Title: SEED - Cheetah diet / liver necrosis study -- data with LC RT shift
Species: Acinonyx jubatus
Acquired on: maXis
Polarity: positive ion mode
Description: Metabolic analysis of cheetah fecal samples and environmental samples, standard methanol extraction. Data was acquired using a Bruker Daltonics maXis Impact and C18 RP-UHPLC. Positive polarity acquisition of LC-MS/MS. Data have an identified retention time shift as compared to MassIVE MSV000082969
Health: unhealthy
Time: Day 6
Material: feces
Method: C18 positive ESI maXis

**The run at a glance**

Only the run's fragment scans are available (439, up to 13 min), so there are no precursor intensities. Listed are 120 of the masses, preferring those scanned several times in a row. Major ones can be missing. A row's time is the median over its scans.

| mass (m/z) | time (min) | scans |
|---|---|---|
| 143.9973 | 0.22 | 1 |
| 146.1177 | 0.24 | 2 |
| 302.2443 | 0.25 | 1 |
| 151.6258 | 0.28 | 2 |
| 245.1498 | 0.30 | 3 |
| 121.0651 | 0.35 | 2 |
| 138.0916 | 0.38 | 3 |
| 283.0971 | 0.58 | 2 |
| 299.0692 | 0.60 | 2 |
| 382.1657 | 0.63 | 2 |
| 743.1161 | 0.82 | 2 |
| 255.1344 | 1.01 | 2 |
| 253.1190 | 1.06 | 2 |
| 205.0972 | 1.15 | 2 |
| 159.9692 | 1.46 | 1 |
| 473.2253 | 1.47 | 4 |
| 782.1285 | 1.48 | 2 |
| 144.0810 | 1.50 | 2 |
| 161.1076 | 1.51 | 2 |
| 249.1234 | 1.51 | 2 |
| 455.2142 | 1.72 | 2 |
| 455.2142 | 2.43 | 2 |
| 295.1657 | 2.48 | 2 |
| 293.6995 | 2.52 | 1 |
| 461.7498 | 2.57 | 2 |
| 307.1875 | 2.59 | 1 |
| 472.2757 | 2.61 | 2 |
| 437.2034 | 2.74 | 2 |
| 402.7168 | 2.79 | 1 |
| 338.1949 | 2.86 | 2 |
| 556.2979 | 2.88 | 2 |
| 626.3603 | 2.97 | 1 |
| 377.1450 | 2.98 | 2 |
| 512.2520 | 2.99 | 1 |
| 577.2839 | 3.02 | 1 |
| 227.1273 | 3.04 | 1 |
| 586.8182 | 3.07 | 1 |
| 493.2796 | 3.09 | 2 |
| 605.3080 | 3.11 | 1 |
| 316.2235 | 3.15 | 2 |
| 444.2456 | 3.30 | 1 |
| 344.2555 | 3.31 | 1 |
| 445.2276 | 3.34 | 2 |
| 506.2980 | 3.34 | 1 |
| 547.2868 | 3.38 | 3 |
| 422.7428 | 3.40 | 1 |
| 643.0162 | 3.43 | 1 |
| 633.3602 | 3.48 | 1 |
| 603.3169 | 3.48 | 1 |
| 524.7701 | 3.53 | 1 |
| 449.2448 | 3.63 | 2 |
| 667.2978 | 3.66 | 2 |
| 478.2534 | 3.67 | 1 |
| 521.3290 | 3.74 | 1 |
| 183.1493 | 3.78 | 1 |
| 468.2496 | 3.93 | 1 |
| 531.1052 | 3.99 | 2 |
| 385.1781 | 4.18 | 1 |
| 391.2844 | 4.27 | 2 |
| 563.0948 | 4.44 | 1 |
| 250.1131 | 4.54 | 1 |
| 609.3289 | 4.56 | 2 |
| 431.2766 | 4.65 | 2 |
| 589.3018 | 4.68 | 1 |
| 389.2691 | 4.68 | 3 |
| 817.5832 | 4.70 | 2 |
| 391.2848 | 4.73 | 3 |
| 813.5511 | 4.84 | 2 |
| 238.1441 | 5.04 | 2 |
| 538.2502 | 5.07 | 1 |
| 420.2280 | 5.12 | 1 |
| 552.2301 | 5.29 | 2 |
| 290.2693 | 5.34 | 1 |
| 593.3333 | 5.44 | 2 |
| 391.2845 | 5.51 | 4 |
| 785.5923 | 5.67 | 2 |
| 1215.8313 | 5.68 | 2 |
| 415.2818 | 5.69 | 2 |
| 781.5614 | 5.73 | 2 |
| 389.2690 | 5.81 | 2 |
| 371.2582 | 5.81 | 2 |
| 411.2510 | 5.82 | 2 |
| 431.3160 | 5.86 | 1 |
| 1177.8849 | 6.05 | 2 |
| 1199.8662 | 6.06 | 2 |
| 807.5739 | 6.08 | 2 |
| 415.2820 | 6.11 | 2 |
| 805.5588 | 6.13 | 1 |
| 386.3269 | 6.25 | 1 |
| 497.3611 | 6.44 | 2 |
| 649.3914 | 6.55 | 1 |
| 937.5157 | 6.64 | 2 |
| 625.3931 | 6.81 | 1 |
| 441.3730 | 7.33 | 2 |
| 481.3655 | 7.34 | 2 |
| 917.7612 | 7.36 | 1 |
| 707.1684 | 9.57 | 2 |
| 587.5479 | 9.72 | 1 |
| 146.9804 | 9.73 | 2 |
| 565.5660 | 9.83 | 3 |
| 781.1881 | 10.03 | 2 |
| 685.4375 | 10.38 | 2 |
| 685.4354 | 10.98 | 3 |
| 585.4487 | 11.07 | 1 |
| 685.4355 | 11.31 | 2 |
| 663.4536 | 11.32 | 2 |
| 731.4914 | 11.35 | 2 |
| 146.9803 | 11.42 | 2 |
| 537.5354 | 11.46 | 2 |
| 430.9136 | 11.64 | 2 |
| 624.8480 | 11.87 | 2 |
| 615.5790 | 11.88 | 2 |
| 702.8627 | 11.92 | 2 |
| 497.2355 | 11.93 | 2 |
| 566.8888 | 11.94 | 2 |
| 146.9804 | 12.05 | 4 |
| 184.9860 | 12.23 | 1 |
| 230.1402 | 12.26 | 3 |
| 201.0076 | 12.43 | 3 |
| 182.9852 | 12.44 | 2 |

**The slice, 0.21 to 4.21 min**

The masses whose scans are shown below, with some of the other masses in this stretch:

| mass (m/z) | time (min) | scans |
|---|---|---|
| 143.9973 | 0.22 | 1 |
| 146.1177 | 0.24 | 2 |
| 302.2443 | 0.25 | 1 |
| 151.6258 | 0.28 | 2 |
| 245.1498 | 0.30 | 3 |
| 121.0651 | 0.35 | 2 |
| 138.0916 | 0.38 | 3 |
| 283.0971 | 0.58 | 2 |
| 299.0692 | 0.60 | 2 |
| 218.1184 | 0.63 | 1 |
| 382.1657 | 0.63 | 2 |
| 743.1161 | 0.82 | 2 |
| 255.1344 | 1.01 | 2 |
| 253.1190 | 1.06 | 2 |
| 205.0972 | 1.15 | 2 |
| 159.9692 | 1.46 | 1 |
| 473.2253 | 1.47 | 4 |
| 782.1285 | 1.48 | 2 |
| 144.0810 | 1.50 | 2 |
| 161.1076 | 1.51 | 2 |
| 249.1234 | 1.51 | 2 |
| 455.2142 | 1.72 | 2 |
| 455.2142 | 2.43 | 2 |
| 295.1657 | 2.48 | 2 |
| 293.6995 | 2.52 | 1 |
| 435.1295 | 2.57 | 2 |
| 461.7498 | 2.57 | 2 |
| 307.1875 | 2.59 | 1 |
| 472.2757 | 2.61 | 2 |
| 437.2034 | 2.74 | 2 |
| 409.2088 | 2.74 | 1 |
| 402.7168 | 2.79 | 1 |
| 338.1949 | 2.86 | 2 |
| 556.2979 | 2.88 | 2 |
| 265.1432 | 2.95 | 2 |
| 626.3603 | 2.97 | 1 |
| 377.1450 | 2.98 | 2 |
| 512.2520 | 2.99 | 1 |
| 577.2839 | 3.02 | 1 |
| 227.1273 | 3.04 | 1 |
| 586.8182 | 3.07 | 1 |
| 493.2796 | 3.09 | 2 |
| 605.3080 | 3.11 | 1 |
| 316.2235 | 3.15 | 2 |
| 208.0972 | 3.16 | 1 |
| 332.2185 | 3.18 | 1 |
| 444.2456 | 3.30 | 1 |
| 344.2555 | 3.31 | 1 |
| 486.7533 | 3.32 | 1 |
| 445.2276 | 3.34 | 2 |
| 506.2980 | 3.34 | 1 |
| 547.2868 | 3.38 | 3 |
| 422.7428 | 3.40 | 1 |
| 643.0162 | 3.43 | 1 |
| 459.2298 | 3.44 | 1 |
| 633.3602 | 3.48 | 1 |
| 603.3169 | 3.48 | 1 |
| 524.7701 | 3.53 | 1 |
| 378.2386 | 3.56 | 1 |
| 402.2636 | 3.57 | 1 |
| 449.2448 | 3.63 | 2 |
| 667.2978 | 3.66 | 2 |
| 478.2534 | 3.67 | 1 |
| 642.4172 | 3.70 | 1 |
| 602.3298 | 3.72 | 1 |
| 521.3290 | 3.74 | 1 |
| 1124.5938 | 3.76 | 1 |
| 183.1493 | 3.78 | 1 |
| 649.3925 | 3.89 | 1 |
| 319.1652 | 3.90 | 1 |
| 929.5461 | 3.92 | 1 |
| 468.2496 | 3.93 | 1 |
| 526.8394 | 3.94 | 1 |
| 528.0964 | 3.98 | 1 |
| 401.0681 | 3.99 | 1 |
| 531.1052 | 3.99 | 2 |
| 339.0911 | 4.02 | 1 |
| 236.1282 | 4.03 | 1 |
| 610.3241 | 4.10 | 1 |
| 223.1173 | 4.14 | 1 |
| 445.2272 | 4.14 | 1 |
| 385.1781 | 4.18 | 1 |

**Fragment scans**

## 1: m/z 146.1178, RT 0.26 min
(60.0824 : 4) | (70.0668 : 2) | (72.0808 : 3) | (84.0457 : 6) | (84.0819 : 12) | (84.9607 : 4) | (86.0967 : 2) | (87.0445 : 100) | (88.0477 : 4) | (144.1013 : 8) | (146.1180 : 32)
Ion formula C7H16NO2+; adduct and structure open. A better scan would help confirm this.
Annotated peaks: 84.0819 C5H10N+ (loss of C2H6O2); 87.0445 C4H7O2+ (loss of C3H9N); 146.1180 C7H16NO2+ precursor

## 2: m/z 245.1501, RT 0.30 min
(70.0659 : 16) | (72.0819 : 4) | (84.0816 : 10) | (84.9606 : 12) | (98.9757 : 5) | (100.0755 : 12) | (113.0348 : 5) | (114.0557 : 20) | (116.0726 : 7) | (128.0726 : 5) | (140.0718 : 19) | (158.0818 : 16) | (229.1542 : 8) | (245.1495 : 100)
C11H21N2O4+; most likely C11H21N2O4 as [M]+. No structure assigned. Likely class: Carboxylic acids and derivatives. A better scan would help confirm this.
Annotated peaks: 70.0659 C4H8N+ (loss of C7H13NO4); 84.0816 C5H10N+ (loss of C6H11NO4); 100.0755 C5H10NO+ (loss of C6H11NO3); 113.0348 C4H5N2O2+ (loss of C7H16O2); 114.0557 C5H8NO2+ (loss of C6H13NO2); 140.0718 C7H10NO2+ (loss of C4H11NO2); 158.0818 C7H12NO3+ (loss of C4H9NO); 245.1495 C11H21N2O4+ precursor
Structure candidates for C11H21N2O4 [M]+, most likely first: C[N+](C)(C)C(CO)C(=O)N1CCCC1C(=O)O (in silico) (0.16); other (0.84)

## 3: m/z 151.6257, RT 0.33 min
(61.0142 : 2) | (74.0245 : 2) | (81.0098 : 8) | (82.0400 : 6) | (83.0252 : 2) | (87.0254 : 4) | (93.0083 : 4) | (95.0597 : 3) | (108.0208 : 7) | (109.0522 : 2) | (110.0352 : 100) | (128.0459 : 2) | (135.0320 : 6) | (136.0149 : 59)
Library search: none. No formula scored well.

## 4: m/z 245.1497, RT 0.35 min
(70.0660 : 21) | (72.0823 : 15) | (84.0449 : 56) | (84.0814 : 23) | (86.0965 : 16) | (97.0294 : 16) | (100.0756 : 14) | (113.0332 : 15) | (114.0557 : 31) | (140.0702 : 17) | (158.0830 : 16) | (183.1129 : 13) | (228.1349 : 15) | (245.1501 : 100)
Ion formula C11H21N2O4+; adduct and structure open.
Annotated peaks: 70.0660 C4H8N+ (loss of C7H13NO4); 84.0449 C4H6NO+ (loss of C7H15NO3); 84.0814 C5H10N+ (loss of C6H11NO4); 86.0965 C5H12N+ (loss of C6H9NO4); 97.0294 C5H5O2+ (loss of C6H16N2O2); 100.0756 C5H10NO+ (loss of C6H11NO3); 114.0557 C5H8NO2+ (loss of C6H13NO2); 140.0702 C7H10NO2+ (loss of C4H11NO2); 183.1129 C9H15N2O2+ (loss of C2H6O2); 245.1501 C11H21N2O4+ precursor

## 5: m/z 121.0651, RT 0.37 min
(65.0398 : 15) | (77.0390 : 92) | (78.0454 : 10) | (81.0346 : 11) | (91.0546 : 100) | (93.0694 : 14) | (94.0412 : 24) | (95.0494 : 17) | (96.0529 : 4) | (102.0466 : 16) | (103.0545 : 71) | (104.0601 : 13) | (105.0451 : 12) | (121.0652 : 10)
Ion formula C8H9O+; adduct and structure open.
Annotated peaks: 77.0390 C6H5+ (loss of C2H4O); 81.0346 C5H5O+ (loss of C3H4); 91.0546 C7H7+ (loss of CH2O); 93.0694 C7H9+ (loss of CO); 94.0412 C6H6O+•; 95.0494 C6H7O+ (loss of C2H2); 102.0466 C8H6+•; 103.0545 C8H7+ (loss of H2O); 121.0652 C8H9O+ precursor

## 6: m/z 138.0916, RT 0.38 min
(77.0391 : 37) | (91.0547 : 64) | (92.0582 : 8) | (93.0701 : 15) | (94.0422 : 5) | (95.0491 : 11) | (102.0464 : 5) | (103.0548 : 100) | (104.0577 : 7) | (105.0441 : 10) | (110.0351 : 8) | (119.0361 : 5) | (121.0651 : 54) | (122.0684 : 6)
C8H11NO, seen as [M+H]+. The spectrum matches Tyramine, NCCc1ccc(O)cc1 (MSI level 2). (Benzene and substituted derivatives).
Annotated peaks: 77.0391 C6H5+ phenyl; 91.0547 C7H7+ benzyl/tropylium; 93.0701 C7H9+ (loss of CH3NO); 95.0491 C6H7O+ (loss of C2H5N); 103.0548 C8H7+ (loss of H2O + NH3); 121.0651 C8H9O+ (loss of NH3)

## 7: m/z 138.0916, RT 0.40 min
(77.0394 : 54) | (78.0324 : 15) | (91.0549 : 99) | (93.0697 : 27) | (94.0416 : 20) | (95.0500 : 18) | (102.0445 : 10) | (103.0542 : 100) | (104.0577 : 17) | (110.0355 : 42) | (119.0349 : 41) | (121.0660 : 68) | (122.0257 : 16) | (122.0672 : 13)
Ion formula C8H12NO+; adduct and structure open. Likely class: Benzene and substituted derivatives. A better scan would help confirm this.
Annotated peaks: 77.0394 C6H5+ (loss of C2H7NO); 91.0549 C7H7+ (loss of CH5NO); 93.0697 C7H9+ (loss of CH3NO); 94.0416 C6H6O+•; 95.0500 C6H7O+ (loss of C2H5N); 103.0542 C8H7+ (loss of H2O + NH3)

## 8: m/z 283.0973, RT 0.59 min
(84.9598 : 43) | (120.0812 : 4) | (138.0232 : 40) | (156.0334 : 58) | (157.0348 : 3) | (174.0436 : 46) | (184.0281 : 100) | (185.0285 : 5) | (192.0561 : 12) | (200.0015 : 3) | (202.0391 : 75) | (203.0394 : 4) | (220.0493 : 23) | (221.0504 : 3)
Probably not a sample metabolite as such: calcium adduct ion, CaC11H19N2O4+.

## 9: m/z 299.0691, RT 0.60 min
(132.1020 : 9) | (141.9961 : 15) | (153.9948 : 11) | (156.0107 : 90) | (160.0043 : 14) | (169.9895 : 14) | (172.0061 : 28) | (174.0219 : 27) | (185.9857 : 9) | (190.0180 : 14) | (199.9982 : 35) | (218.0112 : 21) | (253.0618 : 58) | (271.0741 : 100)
Probably not a sample metabolite as such: iron adduct ion, FeC11H19N2O4+.

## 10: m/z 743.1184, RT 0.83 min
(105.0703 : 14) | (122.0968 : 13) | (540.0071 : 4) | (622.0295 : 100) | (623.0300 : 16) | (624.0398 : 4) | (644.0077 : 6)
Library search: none. No formula scored well. Fragments with one fitting formula: 122.0968 C8H12N+, 105.0703 C8H9+.

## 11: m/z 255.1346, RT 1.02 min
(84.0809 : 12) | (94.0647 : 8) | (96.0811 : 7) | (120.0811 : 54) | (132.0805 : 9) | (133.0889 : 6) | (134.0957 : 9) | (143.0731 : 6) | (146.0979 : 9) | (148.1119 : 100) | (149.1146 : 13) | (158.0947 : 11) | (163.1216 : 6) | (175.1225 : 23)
C12H19N2O4+; most likely C12H18N2O4 as [M+H]+. No structure assigned.
Annotated peaks: 84.0809 C5H10N+ (loss of C7H9NO4); 94.0647 C6H8N+ (loss of C6H11NO4); 96.0811 C6H10N+ (loss of C6H9NO4); 120.0811 C8H10N+ (loss of C4H9NO4); 132.0805 C9H10N+ (loss of C3H9NO4); 134.0957 C9H12N+ (loss of C3H7NO4); 148.1119 C10H14N+ (loss of C2H5NO4); 175.1225 C11H15N2+ (loss of CH4O4)

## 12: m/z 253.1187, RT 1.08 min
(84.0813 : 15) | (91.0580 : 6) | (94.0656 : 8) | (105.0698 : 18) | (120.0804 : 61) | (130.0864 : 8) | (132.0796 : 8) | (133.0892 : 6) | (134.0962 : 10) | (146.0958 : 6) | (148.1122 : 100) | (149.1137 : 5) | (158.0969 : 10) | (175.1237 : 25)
Best ion formula, uncertain: C12H17N2O4+.
Annotated peaks: 84.0813 C5H10N+ (loss of C7H7NO4); 94.0656 C6H8N+ (loss of C6H9NO4); 105.0698 C8H9+ (loss of C4H8N2O4); 120.0804 C8H10N+ (loss of C4H7NO4); 130.0864 C6H12NO2+ (loss of C6H5NO2); 134.0962 C9H12N+ (loss of C3H5NO4); 146.0958 C10H12N+ (loss of C2H5NO4); 148.1122 C10H14N+ (loss of C2H3NO4); 158.0969 C11H12N+ (loss of CH5NO4); 175.1237 C11H15N2+ (loss of CH2O4)

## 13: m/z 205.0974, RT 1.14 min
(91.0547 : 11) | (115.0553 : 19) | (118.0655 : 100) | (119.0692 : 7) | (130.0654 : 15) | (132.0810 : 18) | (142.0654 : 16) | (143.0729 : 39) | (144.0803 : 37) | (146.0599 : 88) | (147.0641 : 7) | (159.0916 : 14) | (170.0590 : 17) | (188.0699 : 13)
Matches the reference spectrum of Tryptophan. Formula C11H12N2O2, ion [M+H]+, structure c1cccc2c(CC(N)C(=O)O)c[nH]c12. Class: Organoheterocyclic compounds > Indoles and derivatives.
Annotated peaks: 91.0547 C7H7+ (loss of C4H6N2O2); 115.0553 C9H7+ (loss of C2H6N2O2); 118.0655 C8H8N+ (piece *c1c[nH]c2ccccc12); 130.0654 C9H8N+ indolylmethyl (quinolinium); 132.0810 C9H10N+ (piece *Cc1c[nH]c2ccccc12); 142.0654 C10H8N+ (loss of CH5NO2); 143.0729 C10H9N+•; 144.0803 C10H10N+ (loss of CH3NO2); 146.0599 C9H8NO+ (loss of C2H5NO); 159.0916 C10H11N2+ tryptophan immonium

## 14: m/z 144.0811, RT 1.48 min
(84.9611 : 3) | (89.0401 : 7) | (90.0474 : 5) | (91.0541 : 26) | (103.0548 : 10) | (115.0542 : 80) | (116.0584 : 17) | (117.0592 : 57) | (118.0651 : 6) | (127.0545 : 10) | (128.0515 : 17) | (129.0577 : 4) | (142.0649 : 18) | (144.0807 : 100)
Ion formula C10H10N+; adduct and structure open. Likely class: Indoles and derivatives.
Annotated peaks: 91.0541 C7H7+ (loss of C3H3N); 103.0548 C8H7+ (loss of C2H3N); 115.0542 C9H7+ (loss of CH3N); 127.0545 C10H7+ (loss of NH3); 144.0807 C10H10N+ precursor

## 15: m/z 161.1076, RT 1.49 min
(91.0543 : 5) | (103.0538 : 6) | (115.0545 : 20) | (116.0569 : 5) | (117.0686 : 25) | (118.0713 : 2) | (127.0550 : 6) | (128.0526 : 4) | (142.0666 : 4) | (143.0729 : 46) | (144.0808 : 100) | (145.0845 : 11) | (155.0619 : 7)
[M+H]+ of C10H12N2, probably Tryptamine, NCCc1c[nH]c2ccccc12. Likely class: Indoles and derivatives.
Annotated peaks: 91.0543 C7H7+ (loss of C3H6N2); 103.0538 C8H7+ (loss of C2H6N2); 115.0545 C9H7+ (loss of CH6N2); 143.0729 C10H9N+•; 144.0808 C10H10N+ (loss of NH3)
Structure candidates for C10H12N2 [M+H]+, most likely first: Tryptamine, NCCc1c[nH]c2ccccc12 (0.83); other (0.17)

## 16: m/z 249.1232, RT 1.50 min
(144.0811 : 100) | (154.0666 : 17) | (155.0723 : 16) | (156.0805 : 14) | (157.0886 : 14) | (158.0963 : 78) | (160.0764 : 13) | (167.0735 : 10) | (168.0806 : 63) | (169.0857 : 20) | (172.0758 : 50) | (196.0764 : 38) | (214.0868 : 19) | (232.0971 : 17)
C13H17N2O3+; most likely C13H16N2O3 as [M+H]+. No structure assigned.
Annotated peaks: 144.0811 C10H10N+ (loss of C3H7NO3); 155.0723 C11H9N+•; 156.0805 C11H10N+ (loss of C2H7NO3); 157.0886 C11H11N+•; 158.0963 C11H12N+ (loss of C2H5NO3); 160.0764 C10H10NO+ (loss of C3H7NO2); 167.0735 C12H9N+•; 168.0806 C12H10N+; 172.0758 C11H10NO+ (loss of C2H7NO2); 196.0764 C13H10NO+ (loss of 2 H2O + NH3); 214.0868 C13H12NO2+ (loss of H2O + NH3); 232.0971 C13H14NO3+ (loss of NH3)
Structure candidates for C13H16N2O3 [M+H]+, most likely first: 2-amino-3-[2-(2-hydroxyethyl)-1H-indol-3-yl]propanoic acid, NC(Cc1c(CCO)[nH]c2ccccc12)C(=O)O (0.26); NC(CC12COCC1Nc1ccccc12)C(=O)O (0.06); NC(CC12CCOC1Nc1ccccc12)C(=O)O (0.04); NC(CC12OCCC1Nc1ccccc12)C(=O)O (0.04); other (0.60)

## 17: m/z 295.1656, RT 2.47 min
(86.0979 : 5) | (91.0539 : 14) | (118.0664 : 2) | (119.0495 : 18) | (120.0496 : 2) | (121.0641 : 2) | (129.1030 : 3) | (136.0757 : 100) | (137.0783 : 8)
C15H22N2O4, seen as [M+H]+. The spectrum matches H-Tyr-Leu-OH, CC(C)CC(NC(=O)C(N)Cc1ccc(O)cc1)C(=O)O (MSI level 2). Could also be H-Tyr-Ile-OH (CCC(C)C(NC(=O)C(N)Cc1ccc(O)cc1)C(=O)O). Compound class: Organic acids and derivatives / Carboxylic acids and derivatives.
Annotated peaks: 91.0539 C7H7+; 119.0495 C8H7O+ (loss of C7H16N2O3); 121.0641 C8H9O+ (loss of C7H14N2O3); 136.0757 C8H10NO+ (loss of C7H13NO3)

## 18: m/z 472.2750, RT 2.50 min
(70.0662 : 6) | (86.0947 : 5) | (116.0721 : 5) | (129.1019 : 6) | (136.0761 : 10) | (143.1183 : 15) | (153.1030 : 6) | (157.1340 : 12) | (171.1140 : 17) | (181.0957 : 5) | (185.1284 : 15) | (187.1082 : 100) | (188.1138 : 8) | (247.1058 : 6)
C21H38N5O7+; most likely C21H37N5O7 as [M+H]+. No structure assigned. Likely class: Polypeptides.
Annotated peaks: 129.1019 C6H13N2O+; 136.0761 C8H10NO+; 143.1183 C7H15N2O+; 153.1030 C8H13N2O+; 157.1340 C8H17N2O+; 171.1140 C8H15N2O2+; 185.1284 C9H17N2O2+; 187.1082 C8H15N2O3+
Structure candidates for C21H37N5O7 [M+H]+, most likely first: CC(C)CC(N)C(=O)NC(C)C(=O)NC(C(=O)N1CCCC1C(=O)NC(C)C(=O)O)C(C)O (in silico) (0.08); CCC(C)C(N)C(=O)NC(C)C(=O)NC(C(=O)N1CCCC1C(=O)NC(C)C(=O)O)C(C)O (in silico) (0.03); other (0.89)

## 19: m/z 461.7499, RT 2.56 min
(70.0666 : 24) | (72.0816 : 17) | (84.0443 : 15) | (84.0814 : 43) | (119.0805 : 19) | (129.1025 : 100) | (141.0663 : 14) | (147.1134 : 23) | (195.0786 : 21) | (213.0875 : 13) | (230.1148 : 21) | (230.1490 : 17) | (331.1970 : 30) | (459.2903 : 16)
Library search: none. No formula scored well. Fragments with one fitting formula: 147.1134 C6H15N2O2+, 141.0663 C6H9N2O2+, 129.1025 C6H13N2O+, 84.0814 C5H10N+, 84.0443 C4H6NO+. Possible markers: 84.0814 (lysine or pipecolate immonium).

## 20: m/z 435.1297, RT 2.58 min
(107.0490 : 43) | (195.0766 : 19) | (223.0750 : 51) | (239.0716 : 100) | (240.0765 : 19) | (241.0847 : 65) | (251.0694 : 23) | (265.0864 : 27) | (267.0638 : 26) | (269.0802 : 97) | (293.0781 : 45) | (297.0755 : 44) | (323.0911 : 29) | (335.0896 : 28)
C21H23O10+; most likely C21H22O10 as [M+H]+. No structure assigned.
Annotated peaks: 107.0490 C7H7O+; 223.0750 C15H11O2+; 239.0716 C15H11O3+ (loss of C6H12O7); 265.0864 C17H13O3+ (loss of C4H10O7); 269.0802 C16H13O4+ (loss of C5H10O6); 297.0755 C17H13O5+ (loss of C4H10O5); 323.0911 C19H15O5+
Structure candidates for C21H22O10 [M+H]+, most likely first: O=C1c2ccc(O)c(C3OC(CO)C(O)C(O)C3O)c2OC1(O)Cc1ccc(O)cc1 (0.24); other (0.76)

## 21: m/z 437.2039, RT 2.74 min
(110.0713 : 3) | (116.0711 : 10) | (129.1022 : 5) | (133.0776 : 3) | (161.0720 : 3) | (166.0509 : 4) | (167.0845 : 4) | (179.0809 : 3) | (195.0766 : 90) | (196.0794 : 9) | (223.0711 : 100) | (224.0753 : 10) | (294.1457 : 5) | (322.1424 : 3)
Best ion formula, uncertain: C20H29N4O7+.
Annotated peaks: 116.0711 C5H10NO2+; 129.1022 C6H13N2O+; 195.0766 C9H11N2O3+; 223.0711 C10H11N2O4+; 294.1457 C14H20N3O4+ (loss of C6H9NO3)

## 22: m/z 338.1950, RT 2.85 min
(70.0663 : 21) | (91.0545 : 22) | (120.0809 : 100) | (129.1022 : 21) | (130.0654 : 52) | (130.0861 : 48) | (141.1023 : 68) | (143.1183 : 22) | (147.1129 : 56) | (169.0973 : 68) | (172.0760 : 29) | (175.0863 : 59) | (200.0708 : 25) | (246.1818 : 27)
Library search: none. No formula scored well. Fragments with one fitting formula: 147.1129 C6H15N2O2+, 143.1183 C7H15N2O+, 141.1023 C7H13N2O+, 130.0654 C9H8N+, 129.1022 C6H13N2O+, 120.0809 C8H10N+, 91.0545 C7H7+. Possible markers: 130.0654 (indole methylene), 120.0809 (phenylalanine immonium), 91.0545 (benzyl or tropylium).

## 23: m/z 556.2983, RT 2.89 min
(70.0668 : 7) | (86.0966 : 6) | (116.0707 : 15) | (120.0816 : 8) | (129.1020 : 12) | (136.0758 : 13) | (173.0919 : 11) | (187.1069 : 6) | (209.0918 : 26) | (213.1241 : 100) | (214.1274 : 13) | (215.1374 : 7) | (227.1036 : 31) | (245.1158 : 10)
C25H42N5O9+; most likely C25H41N5O9 as [M+H]+. No structure assigned.
Annotated peaks: 86.0966 C5H12N+; 116.0707 C5H10NO2+; 120.0816 C8H10N+; 129.1020 C6H13N2O+; 136.0758 C8H10NO+; 173.0919 C7H13N2O3+; 209.0918 C10H13N2O3+; 213.1241 C10H17N2O3+; 227.1036 C10H15N2O4+
Structure candidates for C25H41N5O9 [M+H]+, most likely first: CC(=O)NC(C(=O)NC(C(=O)NC(C(=O)N1CCCC1C(=O)N1CCCC1C(=O)O)C(C)C)C(C)O)C(C)O (in silico) (0.21); other (0.79)

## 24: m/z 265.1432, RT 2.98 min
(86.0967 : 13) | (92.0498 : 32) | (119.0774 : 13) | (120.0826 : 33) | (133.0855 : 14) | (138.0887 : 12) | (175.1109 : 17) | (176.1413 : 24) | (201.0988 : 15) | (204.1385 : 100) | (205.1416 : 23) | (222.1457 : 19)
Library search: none. No formula scored well. Fragments with one fitting formula: 92.0498 C6H6N+, 86.0967 C5H12N+.

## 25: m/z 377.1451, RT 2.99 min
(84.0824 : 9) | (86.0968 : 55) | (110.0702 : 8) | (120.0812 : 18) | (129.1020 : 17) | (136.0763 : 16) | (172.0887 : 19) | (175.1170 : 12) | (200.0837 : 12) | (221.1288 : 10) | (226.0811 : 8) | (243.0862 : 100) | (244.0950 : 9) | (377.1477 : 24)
Tentatively Riboflavin, Cc1cc2nc3c(=O)[nH]c(=O)nc-3n(CC(O)C(O)C(O)CO)c2cc1C (C17H20N4O6, [M+H]+). Likely class: Pteridines and derivatives.
Annotated peaks: 86.0968 C5H12N+; 120.0812 C8H10N+; 129.1020 C6H13N2O+; 136.0763 C8H10NO+; 172.0887 C12H12O+•; 200.0837 C13H12O2+•; 221.1288 C12H17N2O2+ (loss of C5H4N2O4); 243.0862 C11H15O6+ (loss of C6H6N4); 377.1477 C17H21N4O6+ precursor
Structure candidates for C17H20N4O6 [M+H]+, most likely first: Riboflavin, Cc1cc2nc3c(=O)[nH]c(=O)nc-3n(CC(O)C(O)C(O)CO)c2cc1C (0.68); Cc1cc2nc3[nH]c(=O)n(CC(O)C(O)C(O)CO)c(=O)c3nc2cc1C (0.08); Cc1cc2nc(-c3nnco3)c(=O)n(CC(O)C(O)C(O)CO)c2cc1C (0.06); Cc1cc2nc3c(=O)[nH]c(=O)[nH]c3nc2cc1CCC(O)C(O)C(O)CO (0.04); other (0.14)

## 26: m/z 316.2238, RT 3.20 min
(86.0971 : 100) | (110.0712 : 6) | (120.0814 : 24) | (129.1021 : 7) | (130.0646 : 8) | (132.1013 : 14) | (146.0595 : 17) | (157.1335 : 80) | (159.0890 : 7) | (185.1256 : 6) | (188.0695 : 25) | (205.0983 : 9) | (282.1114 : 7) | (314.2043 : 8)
C15H30N3O4+; most likely C15H29N3O4 as [M+H]+. No structure assigned.
Annotated peaks: 86.0971 C5H12N+; 110.0712 C5H8N3+; 120.0814 C8H10N+; 129.1021 C6H13N2O+ (loss of C9H17NO3); 130.0646 C9H8N+; 132.1013 C6H14NO2+ (loss of C9H16N2O2); 146.0595 C9H8NO+; 157.1335 C8H17N2O+ (loss of C7H13NO3)
Structure candidates for C15H29N3O4 [M+H]+, most likely first: Leu-Ala-Leu, CC(C)CC(N)C(=O)NC(C)C(=O)NC(CC(C)C)C(=O)O (0.13); Leu-Ala-Ile, CCC(C)C(NC(=O)C(C)NC(=O)C(N)CC(C)C)C(=O)O (0.04); Ile-Ala-Leu, CCC(C)C(N)C(=O)NC(C)C(=O)NC(CC(C)C)C(=O)O (0.04); Ile-Ala-Ile, CCC(C)C(N)C(=O)NC(C)C(=O)NC(C(=O)O)C(C)CC (0.03); other (0.76)

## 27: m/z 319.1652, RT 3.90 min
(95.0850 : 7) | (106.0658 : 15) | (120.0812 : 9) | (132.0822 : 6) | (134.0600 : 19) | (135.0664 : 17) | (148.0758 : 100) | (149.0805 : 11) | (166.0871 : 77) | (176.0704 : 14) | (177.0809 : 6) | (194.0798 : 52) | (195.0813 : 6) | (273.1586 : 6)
C17H23N2O4+; most likely C17H22N2O4 as [M+H]+. No structure assigned.
Annotated peaks: 95.0850 C7H11+; 106.0658 C7H8N+; 120.0812 C8H10N+ (loss of C9H13NO4); 134.0600 C8H8NO+ (loss of C9H15NO3); 135.0664 C5H11O4+ (loss of C12H12N2); 148.0758 C9H10NO+ (loss of C8H13NO3); 166.0871 C9H12NO2+ (loss of C8H11NO2); 176.0704 C10H10NO2+ (loss of C7H13NO2)

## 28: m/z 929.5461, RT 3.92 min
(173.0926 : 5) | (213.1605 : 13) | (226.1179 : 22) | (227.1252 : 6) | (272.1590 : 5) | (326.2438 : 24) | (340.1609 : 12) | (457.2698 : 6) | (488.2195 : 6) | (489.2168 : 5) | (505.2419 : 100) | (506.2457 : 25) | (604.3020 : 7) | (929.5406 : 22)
C45H73N10O11+; most likely C45H72N10O11 as [M+H]+. No structure assigned.
Annotated peaks: 173.0926 C7H13N2O3+; 213.1605 C11H21N2O2+; 226.1179 C8H14N6O2+•; 227.1252 C8H15N6O2+; 326.2438 C17H32N3O3+; 604.3020 C34H42N3O7+; 929.5406 C45H73N10O11+ precursor

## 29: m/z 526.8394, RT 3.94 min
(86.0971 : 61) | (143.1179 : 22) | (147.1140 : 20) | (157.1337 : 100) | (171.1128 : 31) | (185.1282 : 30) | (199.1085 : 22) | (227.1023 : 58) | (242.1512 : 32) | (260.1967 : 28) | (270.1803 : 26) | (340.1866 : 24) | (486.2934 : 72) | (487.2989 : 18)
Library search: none. No formula scored well. Fragments with one fitting formula: 157.1337 C8H17N2O+, 143.1179 C7H15N2O+, 86.0971 C5H12N+. Possible markers: 86.0971 (leucine or isoleucine immonium).

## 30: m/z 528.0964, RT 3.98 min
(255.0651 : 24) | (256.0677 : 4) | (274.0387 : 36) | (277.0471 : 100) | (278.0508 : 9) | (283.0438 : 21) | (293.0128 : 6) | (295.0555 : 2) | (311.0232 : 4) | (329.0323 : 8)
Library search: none. Ranked ion formulas (unconfirmed): C25H22NO10S+ 0.56. Under C25H22NO10S+: fragments: 329.0323 C13H13O8S+, 293.0128 C13H9O6S+, 283.0438 C16H11O3S+, 274.0387 C10H12NO6S+, 255.0651 C15H11O4+.

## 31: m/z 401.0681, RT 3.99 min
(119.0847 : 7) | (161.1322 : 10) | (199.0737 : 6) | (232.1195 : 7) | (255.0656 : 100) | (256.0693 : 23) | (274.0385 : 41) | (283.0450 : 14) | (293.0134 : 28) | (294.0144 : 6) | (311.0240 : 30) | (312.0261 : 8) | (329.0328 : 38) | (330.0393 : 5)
Reads as siloxane background ion. A better scan would help confirm this.

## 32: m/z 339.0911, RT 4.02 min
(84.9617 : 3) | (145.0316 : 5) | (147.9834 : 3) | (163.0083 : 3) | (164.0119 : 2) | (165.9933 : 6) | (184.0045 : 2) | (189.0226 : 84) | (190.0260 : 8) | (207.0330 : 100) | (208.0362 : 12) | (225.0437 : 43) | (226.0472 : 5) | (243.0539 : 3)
Reads as siloxane background ion.

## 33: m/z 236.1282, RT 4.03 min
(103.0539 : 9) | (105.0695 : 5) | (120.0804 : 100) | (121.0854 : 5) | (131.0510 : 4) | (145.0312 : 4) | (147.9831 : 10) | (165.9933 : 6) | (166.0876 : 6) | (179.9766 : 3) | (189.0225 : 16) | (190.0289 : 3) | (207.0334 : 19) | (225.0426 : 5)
Tentatively Phe-C4:0, CCCC(=O)NC(Cc1ccccc1)C(=O)O or a related isomer (C13H17NO3, [M+H]+). This spectrum alone may not be enough to confirm it.
Annotated peaks: 103.0539 C8H7+ (loss of C5H11NO3); 105.0695 C8H9+ (loss of C5H9NO3); 120.0804 C8H10N+ (loss of C5H8O3)
Structure candidates for C13H17NO3 [M+H]+, most likely first: Phe-C4:0, CCCC(=O)NC(Cc1ccccc1)C(=O)O (0.40); 2-(2-methylpropanoylamino)-3-phenylpropanoic acid, CC(C)C(=O)NC(Cc1ccccc1)C(=O)O (0.04); other (0.56)

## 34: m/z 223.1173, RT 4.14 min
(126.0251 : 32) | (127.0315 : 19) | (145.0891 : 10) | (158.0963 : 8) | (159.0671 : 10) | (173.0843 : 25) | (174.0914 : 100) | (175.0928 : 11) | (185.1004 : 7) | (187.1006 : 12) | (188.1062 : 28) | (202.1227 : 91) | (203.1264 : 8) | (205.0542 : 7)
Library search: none. No formula scored well.

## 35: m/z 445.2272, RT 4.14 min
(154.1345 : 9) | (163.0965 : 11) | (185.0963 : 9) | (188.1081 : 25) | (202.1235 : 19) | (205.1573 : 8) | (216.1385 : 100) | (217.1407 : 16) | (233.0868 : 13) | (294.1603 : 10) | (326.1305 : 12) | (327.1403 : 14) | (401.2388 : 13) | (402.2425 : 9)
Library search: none. No formula scored well. Losses from the precursor: CO2 to 401.2388.

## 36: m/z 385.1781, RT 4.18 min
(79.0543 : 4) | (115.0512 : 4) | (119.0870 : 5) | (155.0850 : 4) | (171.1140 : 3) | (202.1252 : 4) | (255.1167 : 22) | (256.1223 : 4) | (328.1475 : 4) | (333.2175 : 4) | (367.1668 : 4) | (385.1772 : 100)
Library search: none. No formula scored well. Losses from the precursor: H2O to 367.1668. Fragments with one fitting formula: 79.0543 C6H7+.

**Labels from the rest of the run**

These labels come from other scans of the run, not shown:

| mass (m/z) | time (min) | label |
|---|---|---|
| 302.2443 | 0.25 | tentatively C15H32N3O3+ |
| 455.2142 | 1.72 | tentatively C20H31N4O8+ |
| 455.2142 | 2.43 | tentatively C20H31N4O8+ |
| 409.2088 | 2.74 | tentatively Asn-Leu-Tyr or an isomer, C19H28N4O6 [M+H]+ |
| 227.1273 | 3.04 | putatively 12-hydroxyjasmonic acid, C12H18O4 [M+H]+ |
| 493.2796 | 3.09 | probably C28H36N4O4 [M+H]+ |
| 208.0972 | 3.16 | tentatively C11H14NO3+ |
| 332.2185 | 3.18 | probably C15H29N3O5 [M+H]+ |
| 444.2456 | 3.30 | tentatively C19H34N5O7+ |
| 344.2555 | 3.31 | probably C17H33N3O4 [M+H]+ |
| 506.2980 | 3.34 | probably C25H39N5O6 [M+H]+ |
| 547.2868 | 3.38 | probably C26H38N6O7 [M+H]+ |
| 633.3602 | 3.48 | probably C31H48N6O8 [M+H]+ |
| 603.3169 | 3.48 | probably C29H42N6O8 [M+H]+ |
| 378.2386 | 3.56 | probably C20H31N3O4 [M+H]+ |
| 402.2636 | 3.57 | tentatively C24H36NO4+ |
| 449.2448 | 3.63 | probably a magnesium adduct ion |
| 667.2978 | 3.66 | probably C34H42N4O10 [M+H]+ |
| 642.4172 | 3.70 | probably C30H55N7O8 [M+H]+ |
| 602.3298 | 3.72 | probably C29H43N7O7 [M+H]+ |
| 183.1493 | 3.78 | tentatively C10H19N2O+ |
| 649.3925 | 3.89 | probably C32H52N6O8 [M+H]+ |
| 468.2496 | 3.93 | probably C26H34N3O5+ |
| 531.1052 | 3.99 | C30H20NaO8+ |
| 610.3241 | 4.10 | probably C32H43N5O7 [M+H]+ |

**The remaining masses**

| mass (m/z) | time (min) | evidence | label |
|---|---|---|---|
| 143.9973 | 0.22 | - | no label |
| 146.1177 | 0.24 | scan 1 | probably C7H16NO2+ |
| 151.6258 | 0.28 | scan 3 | no label |
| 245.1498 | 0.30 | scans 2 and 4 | probably C11H21N2O4 [M]+ |
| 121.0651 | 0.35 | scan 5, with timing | probably [M+H-NH3]+ of the molecule that gives 138.0916 (putatively Tyramine) |
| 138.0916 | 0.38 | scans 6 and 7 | putatively Tyramine, C8H11NO [M+H]+ |
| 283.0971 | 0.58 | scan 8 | probably a calcium adduct ion |
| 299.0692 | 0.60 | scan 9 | probably an iron adduct ion |
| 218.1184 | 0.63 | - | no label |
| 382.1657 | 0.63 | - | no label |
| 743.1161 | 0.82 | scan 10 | no label |
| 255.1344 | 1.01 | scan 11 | probably C12H18N2O4 [M+H]+ |
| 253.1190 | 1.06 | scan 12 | tentatively C12H17N2O4+ |
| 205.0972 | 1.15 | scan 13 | putatively Tryptophan, C11H12N2O2 [M+H]+ |
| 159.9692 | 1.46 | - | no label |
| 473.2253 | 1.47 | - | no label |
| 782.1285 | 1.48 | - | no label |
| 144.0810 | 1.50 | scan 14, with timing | probably [M+H-NH3]+ of the molecule that gives 161.1076 (likely Tryptamine) |
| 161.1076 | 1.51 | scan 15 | likely Tryptamine, C10H12N2 [M+H]+ |
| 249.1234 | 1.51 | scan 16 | probably C13H16N2O3 [M+H]+ |
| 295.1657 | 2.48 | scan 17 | putatively H-Tyr-Leu-OH or an isomer, C15H22N2O4 [M+H]+ |
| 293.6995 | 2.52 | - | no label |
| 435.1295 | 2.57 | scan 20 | probably C21H22O10 [M+H]+ |
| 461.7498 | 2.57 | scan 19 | no label |
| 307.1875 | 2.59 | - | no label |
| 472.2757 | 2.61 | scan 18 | probably C21H37N5O7 [M+H]+ |
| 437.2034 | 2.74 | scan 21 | tentatively C20H29N4O7+ |
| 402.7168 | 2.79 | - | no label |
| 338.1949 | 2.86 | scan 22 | no label |
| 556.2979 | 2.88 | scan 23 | probably C25H41N5O9 [M+H]+ |
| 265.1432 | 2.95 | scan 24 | no label |
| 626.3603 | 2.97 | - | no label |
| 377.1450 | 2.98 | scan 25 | tentatively Riboflavin, C17H20N4O6 [M+H]+ |
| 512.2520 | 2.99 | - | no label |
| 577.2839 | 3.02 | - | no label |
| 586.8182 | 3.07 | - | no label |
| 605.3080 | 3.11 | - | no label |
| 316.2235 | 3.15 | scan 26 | probably C15H29N3O4 [M+H]+ |
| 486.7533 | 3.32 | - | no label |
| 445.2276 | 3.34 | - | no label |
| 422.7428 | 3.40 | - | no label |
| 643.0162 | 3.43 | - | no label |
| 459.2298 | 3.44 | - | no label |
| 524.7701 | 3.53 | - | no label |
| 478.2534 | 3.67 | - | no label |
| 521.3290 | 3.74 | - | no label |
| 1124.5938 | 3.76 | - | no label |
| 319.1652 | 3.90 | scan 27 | probably C17H22N2O4 [M+H]+ |
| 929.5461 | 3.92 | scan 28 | probably C45H72N10O11 [M+H]+ |
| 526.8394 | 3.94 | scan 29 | no label |
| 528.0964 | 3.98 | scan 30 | no label |
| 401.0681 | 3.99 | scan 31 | probably a siloxane background ion |
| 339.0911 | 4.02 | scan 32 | probably a siloxane background ion |
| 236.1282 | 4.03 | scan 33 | tentatively Phe-C4:0 or an isomer, C13H17NO3 [M+H]+ |
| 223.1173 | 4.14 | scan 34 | no label |
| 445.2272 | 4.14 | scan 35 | no label |
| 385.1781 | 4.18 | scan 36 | no label |

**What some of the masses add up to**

- At 0.38 min, 2 masses probably come from one molecule, putatively Tyramine (C8H11NO): 138.0916 [M+H]+ and 121.0651 [M+H-NH3]+.
- At 1.51 min, 2 masses probably come from one molecule, likely Tryptamine (C10H12N2): 161.1076 [M+H]+ and 144.0810 [M+H-NH3]+.